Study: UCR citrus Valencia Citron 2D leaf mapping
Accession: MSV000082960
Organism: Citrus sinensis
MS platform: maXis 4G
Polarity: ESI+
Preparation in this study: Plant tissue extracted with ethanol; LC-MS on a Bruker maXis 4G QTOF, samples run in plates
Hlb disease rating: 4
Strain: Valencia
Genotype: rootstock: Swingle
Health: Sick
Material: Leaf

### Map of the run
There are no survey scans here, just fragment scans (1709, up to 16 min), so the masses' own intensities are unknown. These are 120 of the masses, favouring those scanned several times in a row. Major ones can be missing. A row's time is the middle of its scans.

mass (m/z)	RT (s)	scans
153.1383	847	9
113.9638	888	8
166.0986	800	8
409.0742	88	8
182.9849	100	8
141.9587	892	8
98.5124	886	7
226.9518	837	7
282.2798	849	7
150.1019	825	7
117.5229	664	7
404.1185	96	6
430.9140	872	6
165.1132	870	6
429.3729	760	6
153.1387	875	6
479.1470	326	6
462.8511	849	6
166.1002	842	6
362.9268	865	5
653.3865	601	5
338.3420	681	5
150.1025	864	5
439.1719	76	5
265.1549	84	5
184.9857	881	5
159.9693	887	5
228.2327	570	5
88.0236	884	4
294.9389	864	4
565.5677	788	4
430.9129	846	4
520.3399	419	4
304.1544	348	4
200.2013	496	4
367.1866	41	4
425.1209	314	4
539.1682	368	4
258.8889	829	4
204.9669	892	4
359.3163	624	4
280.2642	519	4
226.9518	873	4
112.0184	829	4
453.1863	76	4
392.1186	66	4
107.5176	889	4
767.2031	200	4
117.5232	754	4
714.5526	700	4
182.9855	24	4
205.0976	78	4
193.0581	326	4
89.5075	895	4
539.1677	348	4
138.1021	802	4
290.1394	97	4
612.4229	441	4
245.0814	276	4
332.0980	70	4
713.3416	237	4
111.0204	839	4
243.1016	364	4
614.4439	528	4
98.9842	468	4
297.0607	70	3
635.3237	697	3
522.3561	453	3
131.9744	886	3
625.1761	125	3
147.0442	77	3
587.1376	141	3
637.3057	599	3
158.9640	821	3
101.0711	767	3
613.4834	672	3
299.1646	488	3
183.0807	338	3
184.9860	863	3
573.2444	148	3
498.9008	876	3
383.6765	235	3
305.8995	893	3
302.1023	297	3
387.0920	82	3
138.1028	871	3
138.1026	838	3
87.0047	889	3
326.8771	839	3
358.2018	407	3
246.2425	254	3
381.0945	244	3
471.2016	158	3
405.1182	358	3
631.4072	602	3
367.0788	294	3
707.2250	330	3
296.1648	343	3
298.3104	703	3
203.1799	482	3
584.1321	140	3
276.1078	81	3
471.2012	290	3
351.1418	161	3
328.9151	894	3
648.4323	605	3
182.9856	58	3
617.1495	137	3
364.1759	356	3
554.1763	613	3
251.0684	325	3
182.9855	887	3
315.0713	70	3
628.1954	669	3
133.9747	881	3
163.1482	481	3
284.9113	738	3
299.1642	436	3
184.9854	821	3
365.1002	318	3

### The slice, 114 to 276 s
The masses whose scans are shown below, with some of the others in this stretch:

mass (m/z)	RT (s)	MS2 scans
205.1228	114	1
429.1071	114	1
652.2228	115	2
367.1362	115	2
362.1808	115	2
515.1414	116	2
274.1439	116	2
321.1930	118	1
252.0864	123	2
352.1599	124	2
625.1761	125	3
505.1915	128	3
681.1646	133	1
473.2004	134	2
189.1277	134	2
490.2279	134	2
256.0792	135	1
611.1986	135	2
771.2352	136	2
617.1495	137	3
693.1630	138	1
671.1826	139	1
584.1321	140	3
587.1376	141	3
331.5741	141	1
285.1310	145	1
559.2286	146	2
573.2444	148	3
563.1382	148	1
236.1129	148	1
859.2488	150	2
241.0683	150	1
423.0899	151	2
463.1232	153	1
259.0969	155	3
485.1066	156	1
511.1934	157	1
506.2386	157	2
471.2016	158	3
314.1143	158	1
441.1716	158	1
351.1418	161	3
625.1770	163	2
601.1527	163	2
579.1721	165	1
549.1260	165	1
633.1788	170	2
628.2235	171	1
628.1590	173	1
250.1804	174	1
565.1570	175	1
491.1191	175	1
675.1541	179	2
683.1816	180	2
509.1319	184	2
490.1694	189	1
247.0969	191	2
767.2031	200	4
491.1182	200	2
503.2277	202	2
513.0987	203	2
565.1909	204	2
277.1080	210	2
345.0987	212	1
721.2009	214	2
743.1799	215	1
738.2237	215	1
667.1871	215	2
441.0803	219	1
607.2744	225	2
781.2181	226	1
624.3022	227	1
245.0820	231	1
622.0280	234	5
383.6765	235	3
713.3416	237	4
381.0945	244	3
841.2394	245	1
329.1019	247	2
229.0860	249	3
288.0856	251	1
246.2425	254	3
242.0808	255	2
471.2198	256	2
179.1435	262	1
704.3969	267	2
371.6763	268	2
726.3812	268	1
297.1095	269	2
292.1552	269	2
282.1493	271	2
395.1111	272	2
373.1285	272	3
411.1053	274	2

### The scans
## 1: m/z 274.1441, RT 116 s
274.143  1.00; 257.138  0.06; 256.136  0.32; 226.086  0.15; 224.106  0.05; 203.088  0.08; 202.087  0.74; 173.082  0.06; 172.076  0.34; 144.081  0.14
Likely formula C16H19NO3 ([M+H]+, ion C16H20NO3+). Class: Quinolines and derivatives.
Assigned peaks:
144.081 C10H10N+ (loss of C6H10O3)
172.076 C11H10NO+ (loss of C5H10O2)
202.087 C12H12NO2+ (loss of C4H8O)
224.106 C15H14NO+
226.086 C14H12NO2+
274.143 C16H20NO3+ (precursor)
Ranked candidates:
COc1c(CC2OC2(C)C)c(=O)n(C)c2ccccc12 as [M+H]+: 14%
Edulinine, COc1c(CC(O)C(C)(C)O)c(=O)n(C)c2ccccc12 as [M+H-H2O]+: 11%
Orijanone, COc1c(CC(=O)C(C)C)c(=O)n(C)c2ccccc12 as [M+H]+: 11%
COc1c2c(nc3c(C)cccc13)OC(C(C)(C)O)C2 as [M+H]+ (in silico): 6%
none of these: 58%

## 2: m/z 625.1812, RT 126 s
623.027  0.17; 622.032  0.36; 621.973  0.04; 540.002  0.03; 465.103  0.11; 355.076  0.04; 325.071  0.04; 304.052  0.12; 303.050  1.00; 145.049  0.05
The ion is C28H33O16+. Class: Flavonoids.
Assigned peaks:
145.049 C6H9O4+
303.050 C15H11O7+
325.071 C18H13O6+
465.103 C21H21O12+ (loss of C7H12O4)

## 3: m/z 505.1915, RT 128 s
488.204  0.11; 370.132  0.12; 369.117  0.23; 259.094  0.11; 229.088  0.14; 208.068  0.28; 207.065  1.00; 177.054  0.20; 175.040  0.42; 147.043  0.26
The ion is C22H33O13+.
Assigned peaks:
175.040 C10H7O3+
177.054 C10H9O3+
207.065 C11H11O4+
369.117 C17H21O9+ (loss of C5H12O4)
Ranked candidates for C22H32O13 [M+H]+:
COc1cc(C=CC(=O)OCC2OC(OCC(C)(O)C(O)CO)C(O)C(O)C2O)cc(OC)c1O: 20%
COc1cc(C=CC(=O)OCC2OC(OCC(O)C(C)(O)CO)C(O)C(O)C2O)cc(OC)c1O: 19%
none of these: 61%

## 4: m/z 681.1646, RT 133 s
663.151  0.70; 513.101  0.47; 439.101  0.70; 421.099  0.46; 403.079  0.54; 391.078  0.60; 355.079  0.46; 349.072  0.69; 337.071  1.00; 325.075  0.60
The ion is C30H33O18+.
Assigned peaks:
325.075 C11H17O11+
337.071 C19H13O6+
349.072 C20H13O6+
421.099 C16H21O13+
439.101 C23H19O9+
513.101 C25H21O12+ (loss of C5H12O6)

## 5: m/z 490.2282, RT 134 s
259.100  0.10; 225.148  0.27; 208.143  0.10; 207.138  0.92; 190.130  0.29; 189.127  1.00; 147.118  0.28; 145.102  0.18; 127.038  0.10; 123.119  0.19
Likely formula C22H32O11 ([M+NH4]+, ion C22H36NO11+).
Assigned peaks:
127.038 C6H7O3+
145.102 C11H13+
147.118 C11H15+
189.127 C13H17O+
207.138 C13H19O2+
225.148 C13H21O3+
259.100 C18H13NO+•

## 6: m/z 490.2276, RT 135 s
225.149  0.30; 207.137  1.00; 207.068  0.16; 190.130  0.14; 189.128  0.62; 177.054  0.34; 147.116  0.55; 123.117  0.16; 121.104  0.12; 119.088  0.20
Likely formula C22H32O11 ([M+NH4]+, ion C22H36NO11+).
Assigned peaks:
123.117 C9H15+
177.054 C10H9O3+
189.128 C13H17O+
207.068 C14H9NO+•
207.137 C13H19O2+
225.149 C13H21O3+

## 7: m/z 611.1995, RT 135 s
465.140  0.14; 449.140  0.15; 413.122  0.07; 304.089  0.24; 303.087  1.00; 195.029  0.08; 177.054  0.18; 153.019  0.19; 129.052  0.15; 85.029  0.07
Neohesperidin, COc1ccc(C2CC(=O)c3c(O)cc(OC4OC(CO)C(O)C(O)C4OC4OC(C)C(O)C(O)C4O)cc3O2)cc1O or a close isomer (C28H34O15, [M+H]+). Class: Flavonoids.
Assigned peaks:
85.029 C4H5O2+
153.019 C7H5O4+
177.054 C10H9O3+
195.029 C9H7O5+
303.087 C16H15O6+
413.122 C22H21O8+ (loss of C6H14O7)
465.140 C22H25O11+ (loss of C6H10O4)

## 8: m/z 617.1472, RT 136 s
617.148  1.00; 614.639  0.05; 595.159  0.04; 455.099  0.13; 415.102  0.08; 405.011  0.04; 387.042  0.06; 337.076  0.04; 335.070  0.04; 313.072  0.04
The ion is C27H30NaO15+.
Assigned peaks:
387.042 C11H15O15+
617.148 C27H30NaO15+ (precursor)

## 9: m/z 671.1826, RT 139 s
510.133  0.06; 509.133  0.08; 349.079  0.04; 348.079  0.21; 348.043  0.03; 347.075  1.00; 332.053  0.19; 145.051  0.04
Likely formula C29H34O18 ([M+H]+, ion C29H35O18+). Class: Flavonoids.
Assigned peaks:
332.053 C16H12O8+•
347.075 C17H15O8+
Ranked candidates for C29H34O18 [M+H]+:
COc1cc(-c2oc3cc(O)c(OC)c(O)c3c(=O)c2OC2OC(COC3OC(CO)C(O)C(O)C3O)C(O)C(O)C2O)ccc1O: 8%
Limocitrin 3-O-sophoroside, COc1cc(-c2oc3c(OC)c(O)cc(O)c3c(=O)c2OC2OC(CO)C(O)C(O)C2OC2OC(CO)C(O)C(O)C2O)ccc1O: 3%
COc1cc(-c2oc3c(OC)c(O)cc(O)c3c(=O)c2OC2OC(COC3OC(CO)C(O)C(O)C3O)C(O)C(O)C2O)ccc1O (in silico): 3%
none of these: 86%

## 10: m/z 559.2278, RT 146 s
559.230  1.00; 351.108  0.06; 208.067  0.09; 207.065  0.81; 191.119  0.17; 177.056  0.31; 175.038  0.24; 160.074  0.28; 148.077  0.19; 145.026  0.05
Likely formula C28H34N2O10 ([M+H]+, ion C28H35N2O10+).
Assigned peaks:
148.077 C9H10NO+
177.056 C10H9O3+
191.119 C11H15N2O+
207.065 C11H11O4+
351.108 C17H19O8+
559.230 C28H35N2O10+ (precursor)
Ranked candidates for C28H34N2O10 [M+H]+:
CNCCc1c[nH]c2ccc(OC3OC(COC(=O)C=Cc4cc(OC)c(O)c(OC)c4)C(O)C(O)C3O)cc12 (in silico): 16%
none of these: 84%

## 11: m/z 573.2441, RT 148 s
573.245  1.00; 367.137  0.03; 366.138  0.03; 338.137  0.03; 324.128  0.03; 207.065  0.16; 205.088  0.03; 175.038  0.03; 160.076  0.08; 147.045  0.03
Likely formula C29H36N2O10 ([M+H]+, ion C29H37N2O10+).
Assigned peaks:
160.076 C10H10NO+
175.038 C10H7O3+
205.088 C15H11N+•
207.065 C11H11O4+
324.128 C12H22NO9+
338.137 C20H20NO4+
366.138 C14H24NO10+
367.137 C18H23O8+
573.245 C29H37N2O10+ (precursor)

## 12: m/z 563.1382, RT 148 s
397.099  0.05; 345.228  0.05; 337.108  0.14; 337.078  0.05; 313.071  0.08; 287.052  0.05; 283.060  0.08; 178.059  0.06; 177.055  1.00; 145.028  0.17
Likely formula C26H26O14 ([M+H]+, ion C26H27O14+). A better scan would help confirm this.
Assigned peaks:
145.028 C9H5O2+
177.055 C10H9O3+
283.060 C16H11O5+
313.071 C17H13O6+
337.078 C12H17O11+
337.108 C20H17O5+
397.099 C14H21O13+ (loss of C12H6O)
Ranked candidates for C26H26O14 [M+H]+:
COc1cc(C=CC(=O)C(O)(C(=O)O)C(O)(C(=O)O)C(=O)C=Cc2cc(OC)c(O)c(OC)c2)cc(OC)c1O: 8%
COc1cc(C=CC(=O)OC(C(=O)O)C(OC(=O)C=Cc2cc(OC)c(O)c(OC)c2)C(=O)O)cc(OC)c1O (in silico): 6%
none of these: 86%

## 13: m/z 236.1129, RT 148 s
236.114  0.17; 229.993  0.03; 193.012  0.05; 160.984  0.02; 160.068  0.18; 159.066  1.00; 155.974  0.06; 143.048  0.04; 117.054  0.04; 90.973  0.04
[M+NH4]+ of C9H14O6; best candidate, uncertain: triacetin, CC(=O)OCC(COC(C)=O)OC(C)=O. A better scan would help confirm this.
Assigned peaks:
159.066 C7H11O4+ (loss of C2H7NO2)
236.114 C9H18NO6+ (precursor)
Ranked candidates for C9H14O6 [M+NH4]+:
triacetin, CC(=O)OCC(COC(C)=O)OC(C)=O: 51%
none of these: 49%

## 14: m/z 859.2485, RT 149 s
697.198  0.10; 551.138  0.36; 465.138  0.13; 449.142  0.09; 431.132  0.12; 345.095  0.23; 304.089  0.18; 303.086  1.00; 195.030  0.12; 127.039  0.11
Likely formula C37H46O23 ([M+H]+, ion C37H47O23+). Class: Flavonoids.
Assigned peaks:
127.039 C6H7O3+
195.030 C9H7O5+
303.086 C16H15O6+
345.095 C18H17O7+
431.132 C22H23O9+
449.142 C22H25O10+
465.138 C22H25O11+
551.138 C25H27O14+
697.198 C31H37O18+ (loss of C6H10O5)

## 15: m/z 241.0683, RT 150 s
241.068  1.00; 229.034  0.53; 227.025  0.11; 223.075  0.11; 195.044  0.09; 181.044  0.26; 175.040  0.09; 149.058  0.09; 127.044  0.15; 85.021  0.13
Appears at about the same time as scan 13, and together they fit one molecule, C9H14O6, as [M+NH4]+ there and [M+Na]+ here. The ion is then C9H14NaO6+.

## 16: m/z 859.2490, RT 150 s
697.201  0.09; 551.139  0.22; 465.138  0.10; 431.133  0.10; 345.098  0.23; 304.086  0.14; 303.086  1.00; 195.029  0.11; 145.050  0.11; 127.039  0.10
Likely formula C37H46O23 ([M+H]+, ion C37H47O23+). Class: Flavonoids.
Assigned peaks:
127.039 C6H7O3+
145.050 C6H9O4+
195.029 C9H7O5+
303.086 C16H15O6+
345.098 C18H17O7+
431.133 C22H23O9+
465.138 C22H25O11+
551.139 C25H27O14+

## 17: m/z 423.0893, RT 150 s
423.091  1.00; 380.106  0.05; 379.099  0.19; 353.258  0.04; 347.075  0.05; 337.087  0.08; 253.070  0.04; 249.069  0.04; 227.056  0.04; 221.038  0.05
Ion formula probably C17H20NaO11+. A better scan would help confirm this.

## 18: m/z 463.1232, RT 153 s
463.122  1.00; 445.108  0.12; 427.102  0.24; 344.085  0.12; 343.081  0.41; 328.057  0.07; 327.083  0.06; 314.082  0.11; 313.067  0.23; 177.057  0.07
The ion is C22H23O11+. A better scan would help confirm this.

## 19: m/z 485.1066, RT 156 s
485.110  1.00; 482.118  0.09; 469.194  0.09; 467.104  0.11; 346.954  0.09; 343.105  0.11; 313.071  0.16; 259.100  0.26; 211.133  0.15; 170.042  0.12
Unknown.

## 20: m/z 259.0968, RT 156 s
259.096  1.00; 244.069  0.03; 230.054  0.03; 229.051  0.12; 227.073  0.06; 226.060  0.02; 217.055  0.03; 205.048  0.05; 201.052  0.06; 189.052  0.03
The ion is C15H15O4+. A better scan would help confirm this.

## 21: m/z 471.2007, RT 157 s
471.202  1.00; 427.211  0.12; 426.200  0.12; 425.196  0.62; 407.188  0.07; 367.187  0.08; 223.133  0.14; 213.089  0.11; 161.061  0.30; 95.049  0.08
[M+H]+ of C26H30O8; best candidate, uncertain: Limonin, CC1(C)OC2CC(=O)OCC23C1CC(=O)C1(C)C3CCC2(C)C(c3ccoc3)OC(=O)C3OC321.
Assigned peaks:
95.049 C6H7O+
223.133 C13H19O3+
425.196 C25H29O6+ (loss of CH2O2)
427.211 C25H31O6+ (loss of CO2)
471.202 C26H31O8+ (precursor)
Ranked candidates for C26H30O8 [M+H]+:
Limonin, CC1(C)OC2CC(=O)OCC23C1CC(=O)C1(C)C3CCC2(C)C(c3ccoc3)OC(=O)C3OC321: 58%
CC1(C)OC2CC(=O)OCC23C1CC(=O)C1(C)C3CCC2(C)C(c3ccco3)OC(=O)C3OC321: 7%
CC1(C)OC2CCC(=O)OC23C1CC(=O)C1(C)C3CCC2(C)C(c3ccoc3)OC(=O)C3OC321: 4%
none of these: 31%

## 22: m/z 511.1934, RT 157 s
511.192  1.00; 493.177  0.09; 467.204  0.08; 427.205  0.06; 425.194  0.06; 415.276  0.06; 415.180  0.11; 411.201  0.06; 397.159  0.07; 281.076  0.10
Ion formula probably C26H32NaO9+. A better scan would help confirm this.

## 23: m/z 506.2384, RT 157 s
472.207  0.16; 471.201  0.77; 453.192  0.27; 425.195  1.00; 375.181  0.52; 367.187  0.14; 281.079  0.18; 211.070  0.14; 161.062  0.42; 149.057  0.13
Likely formula C26H32O9 ([M+NH4]+, ion C26H36NO9+).
Assigned peaks:
375.181 C21H27O6+ (loss of C5H9NO3)
425.195 C25H29O6+
453.192 C26H29O7+ (loss of 2 H2O + NH3)
471.201 C26H31O8+ (loss of H2O + NH3)
472.207 C26H32O8+•
Ranked candidates for C26H32O9 [M+NH4]+:
Ichangin, CC(C)(O)C1CC(=O)C2(C)C(CCC3(C)C(c4ccoc4)OC(=O)C4OC432)C12COC(=O)CC2O: 14%
none of these: 86%

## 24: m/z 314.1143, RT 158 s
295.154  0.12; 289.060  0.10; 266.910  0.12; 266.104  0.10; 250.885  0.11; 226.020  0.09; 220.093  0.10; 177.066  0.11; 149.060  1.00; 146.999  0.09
Ion formula probably C16H16N3O4+.
Assigned peaks:
149.060 C9H9O2+ (loss of C7H7N3O2)
177.066 C9H9N2O2+ (loss of C7H7NO2)

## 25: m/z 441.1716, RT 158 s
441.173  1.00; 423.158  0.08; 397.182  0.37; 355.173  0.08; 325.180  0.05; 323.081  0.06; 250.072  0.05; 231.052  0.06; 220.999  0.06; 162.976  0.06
Ion formula probably C19H30NaO10+. A better scan would help confirm this.

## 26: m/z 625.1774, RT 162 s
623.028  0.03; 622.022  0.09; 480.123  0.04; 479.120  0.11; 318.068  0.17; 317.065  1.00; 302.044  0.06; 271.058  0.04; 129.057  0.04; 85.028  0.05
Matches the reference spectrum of isorhamnetin-3-O-rutinoside. Formula C28H32O16, ion [M+H]+, structure COc1cc(-c2oc3cc(O)cc(O)c3c(=O)c2OC2OC(COC3OC(C)C(O)C(O)C3O)C(O)C(O)C2O)ccc1O. The isomer Isorhamnetin 3-O-neohesperidoside (COc1cc(-c2oc3cc(O)cc(O)c3c(=O)c2OC2OC(CO)C(O)C(O)C2OC2OC(C)C(O)C(O)C2O)ccc1O) fits about as well.
Assigned peaks:
85.028 C4H5O2+
317.065 C16H13O7+
479.120 C22H23O12+ (loss of C6H10O4)

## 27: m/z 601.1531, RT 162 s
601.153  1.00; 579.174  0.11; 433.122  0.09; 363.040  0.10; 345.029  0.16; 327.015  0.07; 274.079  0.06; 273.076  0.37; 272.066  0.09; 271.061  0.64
The ion is C27H30NaO14+.
Assigned peaks:
271.061 C15H11O5+
273.076 C15H13O5+
601.153 C27H30NaO14+ (precursor)
Ranked candidates for C27H30O14 [M+Na]+:
CC1OC(OCC2OC(Oc3ccc4oc(-c5ccc(O)cc5)cc(=O)c4c3O)C(O)C(O)C2O)C(O)C(O)C1O: 14%
none of these: 86%

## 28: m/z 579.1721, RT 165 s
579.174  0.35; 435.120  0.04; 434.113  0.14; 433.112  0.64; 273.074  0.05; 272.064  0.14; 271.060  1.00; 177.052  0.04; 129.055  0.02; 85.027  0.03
The ion is C27H31O14+.
Assigned peaks:
271.060 C15H11O5+
433.112 C21H21O10+ (loss of C6H10O4)
579.174 C27H31O14+ (precursor)

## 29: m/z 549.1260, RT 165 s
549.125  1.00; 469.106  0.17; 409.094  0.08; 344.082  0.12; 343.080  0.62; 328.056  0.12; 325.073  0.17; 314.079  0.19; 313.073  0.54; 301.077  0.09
Likely formula C25H24O14 ([M+H]+, ion C25H25O14+).
Assigned peaks:
301.077 C9H17O11+
328.056 C17H12O7+•
343.080 C18H15O7+
409.094 C22H17O8+ (loss of C3H8O6)
549.125 C25H25O14+ (precursor)

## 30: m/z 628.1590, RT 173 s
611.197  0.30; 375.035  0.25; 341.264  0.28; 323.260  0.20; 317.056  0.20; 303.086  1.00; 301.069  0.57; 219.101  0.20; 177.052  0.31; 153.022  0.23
Unassigned.

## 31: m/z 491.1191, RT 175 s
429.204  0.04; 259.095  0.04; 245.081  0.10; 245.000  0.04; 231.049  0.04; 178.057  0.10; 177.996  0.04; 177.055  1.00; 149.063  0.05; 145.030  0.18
The ion is C23H23O12+.
Assigned peaks:
177.055 C10H9O3+
231.049 C9H11O7+
245.081 C14H13O4+

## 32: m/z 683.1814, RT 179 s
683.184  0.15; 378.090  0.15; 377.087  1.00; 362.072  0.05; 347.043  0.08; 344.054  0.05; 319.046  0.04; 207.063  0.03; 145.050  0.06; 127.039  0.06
Likely formula C30H34O18 ([M+H]+, ion C30H35O18+).
Assigned peaks:
127.039 C6H7O3+
145.050 C6H9O4+
377.087 C18H17O9+
683.184 C30H35O18+ (precursor)

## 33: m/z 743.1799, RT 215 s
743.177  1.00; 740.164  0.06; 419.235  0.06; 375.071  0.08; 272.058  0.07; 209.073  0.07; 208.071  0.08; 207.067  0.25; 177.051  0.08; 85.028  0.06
Fragments with one fitting formula: 85.028 C4H5O2+.

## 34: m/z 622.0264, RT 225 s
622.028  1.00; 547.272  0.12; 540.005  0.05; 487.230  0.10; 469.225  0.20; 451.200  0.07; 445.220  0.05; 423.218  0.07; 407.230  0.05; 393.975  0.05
Unknown.

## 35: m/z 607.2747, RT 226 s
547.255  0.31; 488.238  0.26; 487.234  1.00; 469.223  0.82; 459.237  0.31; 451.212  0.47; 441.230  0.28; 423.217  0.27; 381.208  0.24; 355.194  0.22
Likely formula C31H42O12 ([M+H]+, ion C31H43O12+).
Assigned peaks:
381.208 C24H29O4+
423.217 C26H31O5+ (loss of C5H12O7)
459.237 C26H35O7+ (loss of C5H8O5)
469.223 C27H33O7+ (loss of C4H10O5)
487.234 C27H35O8+ (loss of C4H8O4)
547.255 C29H39O10+ (loss of C2H4O2)

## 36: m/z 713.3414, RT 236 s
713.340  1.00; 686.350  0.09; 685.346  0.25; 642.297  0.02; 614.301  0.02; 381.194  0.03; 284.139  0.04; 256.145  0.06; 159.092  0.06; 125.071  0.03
Likely formula C37H44N8O7 ([M+H]+, ion C37H45N8O7+). Class: Carboxylic acids and derivatives.
Assigned peaks:
125.071 C6H9N2O+
159.092 C10H11N2+
256.145 C15H18N3O+
284.139 C16H18N3O2+
685.346 C36H45N8O6+ (loss of CO)
713.340 C37H45N8O7+ (precursor)
Ranked candidates for C37H44N8O7 [M+H]+:
CC1NC(=O)CNC(=O)CNC(=O)C(Cc2ccccc2)NC(=O)C(Cc2c[nH]c3ccccc23)NC(=O)C2CCCN2C(=O)C2CCCN2C1=O (in silico): 21%
none of these: 79%

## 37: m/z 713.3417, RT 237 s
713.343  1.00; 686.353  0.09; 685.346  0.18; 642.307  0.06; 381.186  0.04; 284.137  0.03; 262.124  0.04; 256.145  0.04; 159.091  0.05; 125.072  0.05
Likely formula C37H44N8O7 ([M+H]+, ion C37H45N8O7+). Class: Carboxylic acids and derivatives.
Assigned peaks:
159.091 C10H11N2+
256.145 C15H18N3O+
262.124 C7H16N7O4+
685.346 C36H45N8O6+ (loss of CO)
713.343 C37H45N8O7+ (precursor)
Ranked candidates for C37H44N8O7 [M+H]+:
CC1NC(=O)CNC(=O)CNC(=O)C(Cc2ccccc2)NC(=O)C(Cc2c[nH]c3ccccc23)NC(=O)C2CCCN2C(=O)C2CCCN2C1=O (in silico): 21%
none of these: 79%

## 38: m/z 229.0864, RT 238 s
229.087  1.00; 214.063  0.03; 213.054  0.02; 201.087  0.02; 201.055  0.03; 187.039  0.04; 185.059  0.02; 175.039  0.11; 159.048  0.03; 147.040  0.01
The ion is C14H13O3+. Class: Coumarins and derivatives.
Assigned peaks:
175.039 C10H7O3+ (loss of C4H6)
185.059 C12H9O2+ (loss of C2H4O)
187.039 C11H7O3+ (loss of C3H6)
201.055 C12H9O3+ (loss of C2H4)
213.054 C13H9O3+ (loss of CH4)
214.063 C13H10O3+•
229.087 C14H13O3+ (precursor)
Ranked candidates:
angenomalin, C=C(C)C1Cc2c(ccc3ccc(=O)oc23)O1 as [M+H]+: 19%
Marmesin, CC(C)(O)C1Cc2cc3ccc(=O)oc3cc2O1 as [M+H-H2O]+: 8%
2-prop-1-en-2-yl-2,3-dihydrofuro[2,3-g]chromen-6-one, C=C(C)C1Cc2cc3oc(=O)ccc3cc2O1 as [M+H]+: 6%
none of these: 67%

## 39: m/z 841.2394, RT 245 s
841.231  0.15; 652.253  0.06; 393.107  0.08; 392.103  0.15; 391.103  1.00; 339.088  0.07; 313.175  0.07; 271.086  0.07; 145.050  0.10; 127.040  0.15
Fragments with one fitting formula: 127.040 C6H7O3+.

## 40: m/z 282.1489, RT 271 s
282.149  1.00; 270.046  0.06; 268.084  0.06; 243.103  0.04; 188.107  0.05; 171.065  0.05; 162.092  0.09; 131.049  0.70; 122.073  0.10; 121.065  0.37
Likely formula C18H19NO2 ([M+H]+, ion C18H20NO2+).
Assigned peaks:
121.065 C8H9O+ (loss of C10H11NO)
122.073 C8H10O+•
131.049 C9H7O+ (loss of C9H13NO)
162.092 C10H12NO+ (loss of C8H8O)
188.107 C12H14NO+ (loss of C6H6O)
282.149 C18H20NO2+ (precursor)
Ranked candidates for C18H19NO2 [M+H]+:
CN(CCc1ccc(O)cc1)C(=O)C=Cc1ccccc1 (in silico): 20%
none of these: 80%

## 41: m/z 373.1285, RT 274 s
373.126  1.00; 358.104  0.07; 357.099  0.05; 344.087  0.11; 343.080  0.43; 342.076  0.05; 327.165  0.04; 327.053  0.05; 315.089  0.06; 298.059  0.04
The ion is C20H21O7+. Class: Flavonoids.
Assigned peaks:
343.080 C18H15O7+ (loss of C2H6)
358.104 C19H18O7+•
373.126 C20H21O7+ (precursor)
Ranked candidates for C20H20O7 [M+H]+:
Sinensetin, COc1ccc(-c2cc(=O)c3c(OC)c(OC)c(OC)cc3o2)cc1OC: 10%
Tangeritin, COc1ccc(-c2cc(=O)c3c(OC)c(OC)c(OC)c(OC)c3o2)cc1: 4%
none of these: 86%

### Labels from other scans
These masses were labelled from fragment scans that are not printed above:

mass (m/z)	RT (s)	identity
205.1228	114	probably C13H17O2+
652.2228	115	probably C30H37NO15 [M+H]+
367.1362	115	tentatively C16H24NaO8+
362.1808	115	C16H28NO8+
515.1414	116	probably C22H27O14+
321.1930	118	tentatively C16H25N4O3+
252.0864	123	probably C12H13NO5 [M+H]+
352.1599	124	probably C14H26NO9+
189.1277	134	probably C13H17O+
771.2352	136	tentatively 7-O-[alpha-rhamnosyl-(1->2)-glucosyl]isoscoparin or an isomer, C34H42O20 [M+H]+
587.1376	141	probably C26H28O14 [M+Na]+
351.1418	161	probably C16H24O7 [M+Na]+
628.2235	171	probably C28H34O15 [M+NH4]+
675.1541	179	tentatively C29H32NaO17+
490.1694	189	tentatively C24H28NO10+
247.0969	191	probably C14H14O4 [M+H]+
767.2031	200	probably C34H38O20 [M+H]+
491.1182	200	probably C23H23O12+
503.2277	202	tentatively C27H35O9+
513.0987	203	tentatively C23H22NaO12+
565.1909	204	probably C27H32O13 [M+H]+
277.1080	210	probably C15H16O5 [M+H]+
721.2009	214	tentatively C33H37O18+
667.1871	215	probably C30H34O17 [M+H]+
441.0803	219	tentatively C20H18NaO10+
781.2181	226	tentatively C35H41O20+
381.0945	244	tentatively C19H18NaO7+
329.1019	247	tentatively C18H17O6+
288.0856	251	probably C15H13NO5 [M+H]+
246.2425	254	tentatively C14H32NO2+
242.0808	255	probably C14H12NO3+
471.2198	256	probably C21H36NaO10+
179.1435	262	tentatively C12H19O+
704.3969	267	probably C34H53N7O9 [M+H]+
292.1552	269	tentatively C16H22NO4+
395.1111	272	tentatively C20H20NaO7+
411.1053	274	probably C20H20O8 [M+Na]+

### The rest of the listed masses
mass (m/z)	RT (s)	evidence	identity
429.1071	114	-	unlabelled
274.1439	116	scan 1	probably C16H19NO3 [M+H]+
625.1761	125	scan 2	C28H33O16+
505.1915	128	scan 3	C22H33O13+
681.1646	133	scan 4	C30H33O18+
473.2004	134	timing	probably [M+H]+ of the molecule that gives 490.2279 (C22H32O11)
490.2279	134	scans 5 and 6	probably C22H32O11 [M+NH4]+
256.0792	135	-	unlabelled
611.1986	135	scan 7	Neohesperidin or an isomer, C28H34O15 [M+H]+
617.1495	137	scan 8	C27H30NaO15+
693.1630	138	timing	probably [M+Na]+ of the molecule that gives 671.1826 (C29H34O18)
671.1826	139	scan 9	probably C29H34O18 [M+H]+
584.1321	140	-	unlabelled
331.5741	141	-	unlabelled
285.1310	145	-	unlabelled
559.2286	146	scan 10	probably C28H34N2O10 [M+H]+
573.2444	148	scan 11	probably C29H36N2O10 [M+H]+
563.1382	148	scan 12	probably C26H26O14 [M+H]+
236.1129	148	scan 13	tentatively triacetin, C9H14O6 [M+NH4]+
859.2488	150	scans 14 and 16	probably C37H46O23 [M+H]+
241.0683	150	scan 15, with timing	probably [M+Na]+ of the molecule that gives 236.1129 (tentatively triacetin)
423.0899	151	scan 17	tentatively C17H20NaO11+
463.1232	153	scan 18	probably C22H23O11+
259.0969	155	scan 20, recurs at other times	probably C15H15O4+ (perhaps background, or a peak's tail)
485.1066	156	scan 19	unlabelled
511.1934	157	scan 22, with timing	probably [M+Na]+ of the molecule that gives 506.2386 (C26H32O9)
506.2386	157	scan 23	probably C26H32O9 [M+NH4]+
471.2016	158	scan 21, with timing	tentatively Limonin, C26H30O8 [M+H]+, though it may just be [M+H-H2O]+ of the molecule that gives 506.2386 (C26H32O9)
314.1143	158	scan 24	tentatively C16H16N3O4+
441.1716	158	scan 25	tentatively C19H30NaO10+
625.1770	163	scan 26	putatively isorhamnetin-3-O-rutinoside or an isomer, C28H32O16 [M+H]+
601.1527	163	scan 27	C27H30NaO14+
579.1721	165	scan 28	C27H31O14+
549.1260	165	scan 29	probably C25H24O14 [M+H]+
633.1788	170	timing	probably [M+Na]+ of the molecule that gives 628.2235 (C28H34O15)
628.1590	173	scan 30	unlabelled
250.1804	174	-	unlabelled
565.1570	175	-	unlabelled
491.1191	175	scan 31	C23H23O12+
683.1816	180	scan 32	probably C30H34O18 [M+H]+
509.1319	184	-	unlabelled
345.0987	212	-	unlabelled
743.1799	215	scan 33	unlabelled
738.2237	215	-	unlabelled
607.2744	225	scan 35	probably C31H42O12 [M+H]+
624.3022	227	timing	probably [M+NH4]+ of the molecule that gives 607.2744 (C31H42O12)
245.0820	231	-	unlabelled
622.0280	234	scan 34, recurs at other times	unlabelled (perhaps background, or a peak's tail)
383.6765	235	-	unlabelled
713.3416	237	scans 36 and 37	probably C37H44N8O7 [M+H]+
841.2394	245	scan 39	unlabelled
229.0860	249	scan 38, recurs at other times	C14H13O3+ (perhaps background, or a peak's tail)
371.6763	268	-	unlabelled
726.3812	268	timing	probably [M+Na]+ of the molecule that gives 704.3969 (C34H53N7O9)
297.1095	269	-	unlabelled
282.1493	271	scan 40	probably C18H19NO2 [M+H]+
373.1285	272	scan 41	C20H21O7+

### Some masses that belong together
- At 134 s, 2 masses probably come from one molecule, C22H32O11: 490.2279 [M+NH4]+ and 473.2004 [M+H]+.
- At 139 s, 2 masses probably come from one molecule, C29H34O18: 671.1826 [M+H]+ and 693.1630 [M+Na]+.
- At 148 s, 2 masses probably come from one molecule, tentatively triacetin (C9H14O6): 236.1129 [M+NH4]+ and 241.0683 [M+Na]+.
- At 157 s, 2 masses probably come from one molecule, C26H32O9: 506.2386 [M+NH4]+ and 511.1934 [M+Na]+.
- At 171 s, 2 masses probably come from one molecule, C28H34O15: 628.2235 [M+NH4]+ and 633.1788 [M+Na]+.
- At 225 s, 2 masses probably come from one molecule, C31H42O12: 607.2744 [M+H]+ and 624.3022 [M+NH4]+.
- At 267 s, 2 masses probably come from one molecule, C34H53N7O9: 704.3969 [M+H]+ and 726.3812 [M+Na]+.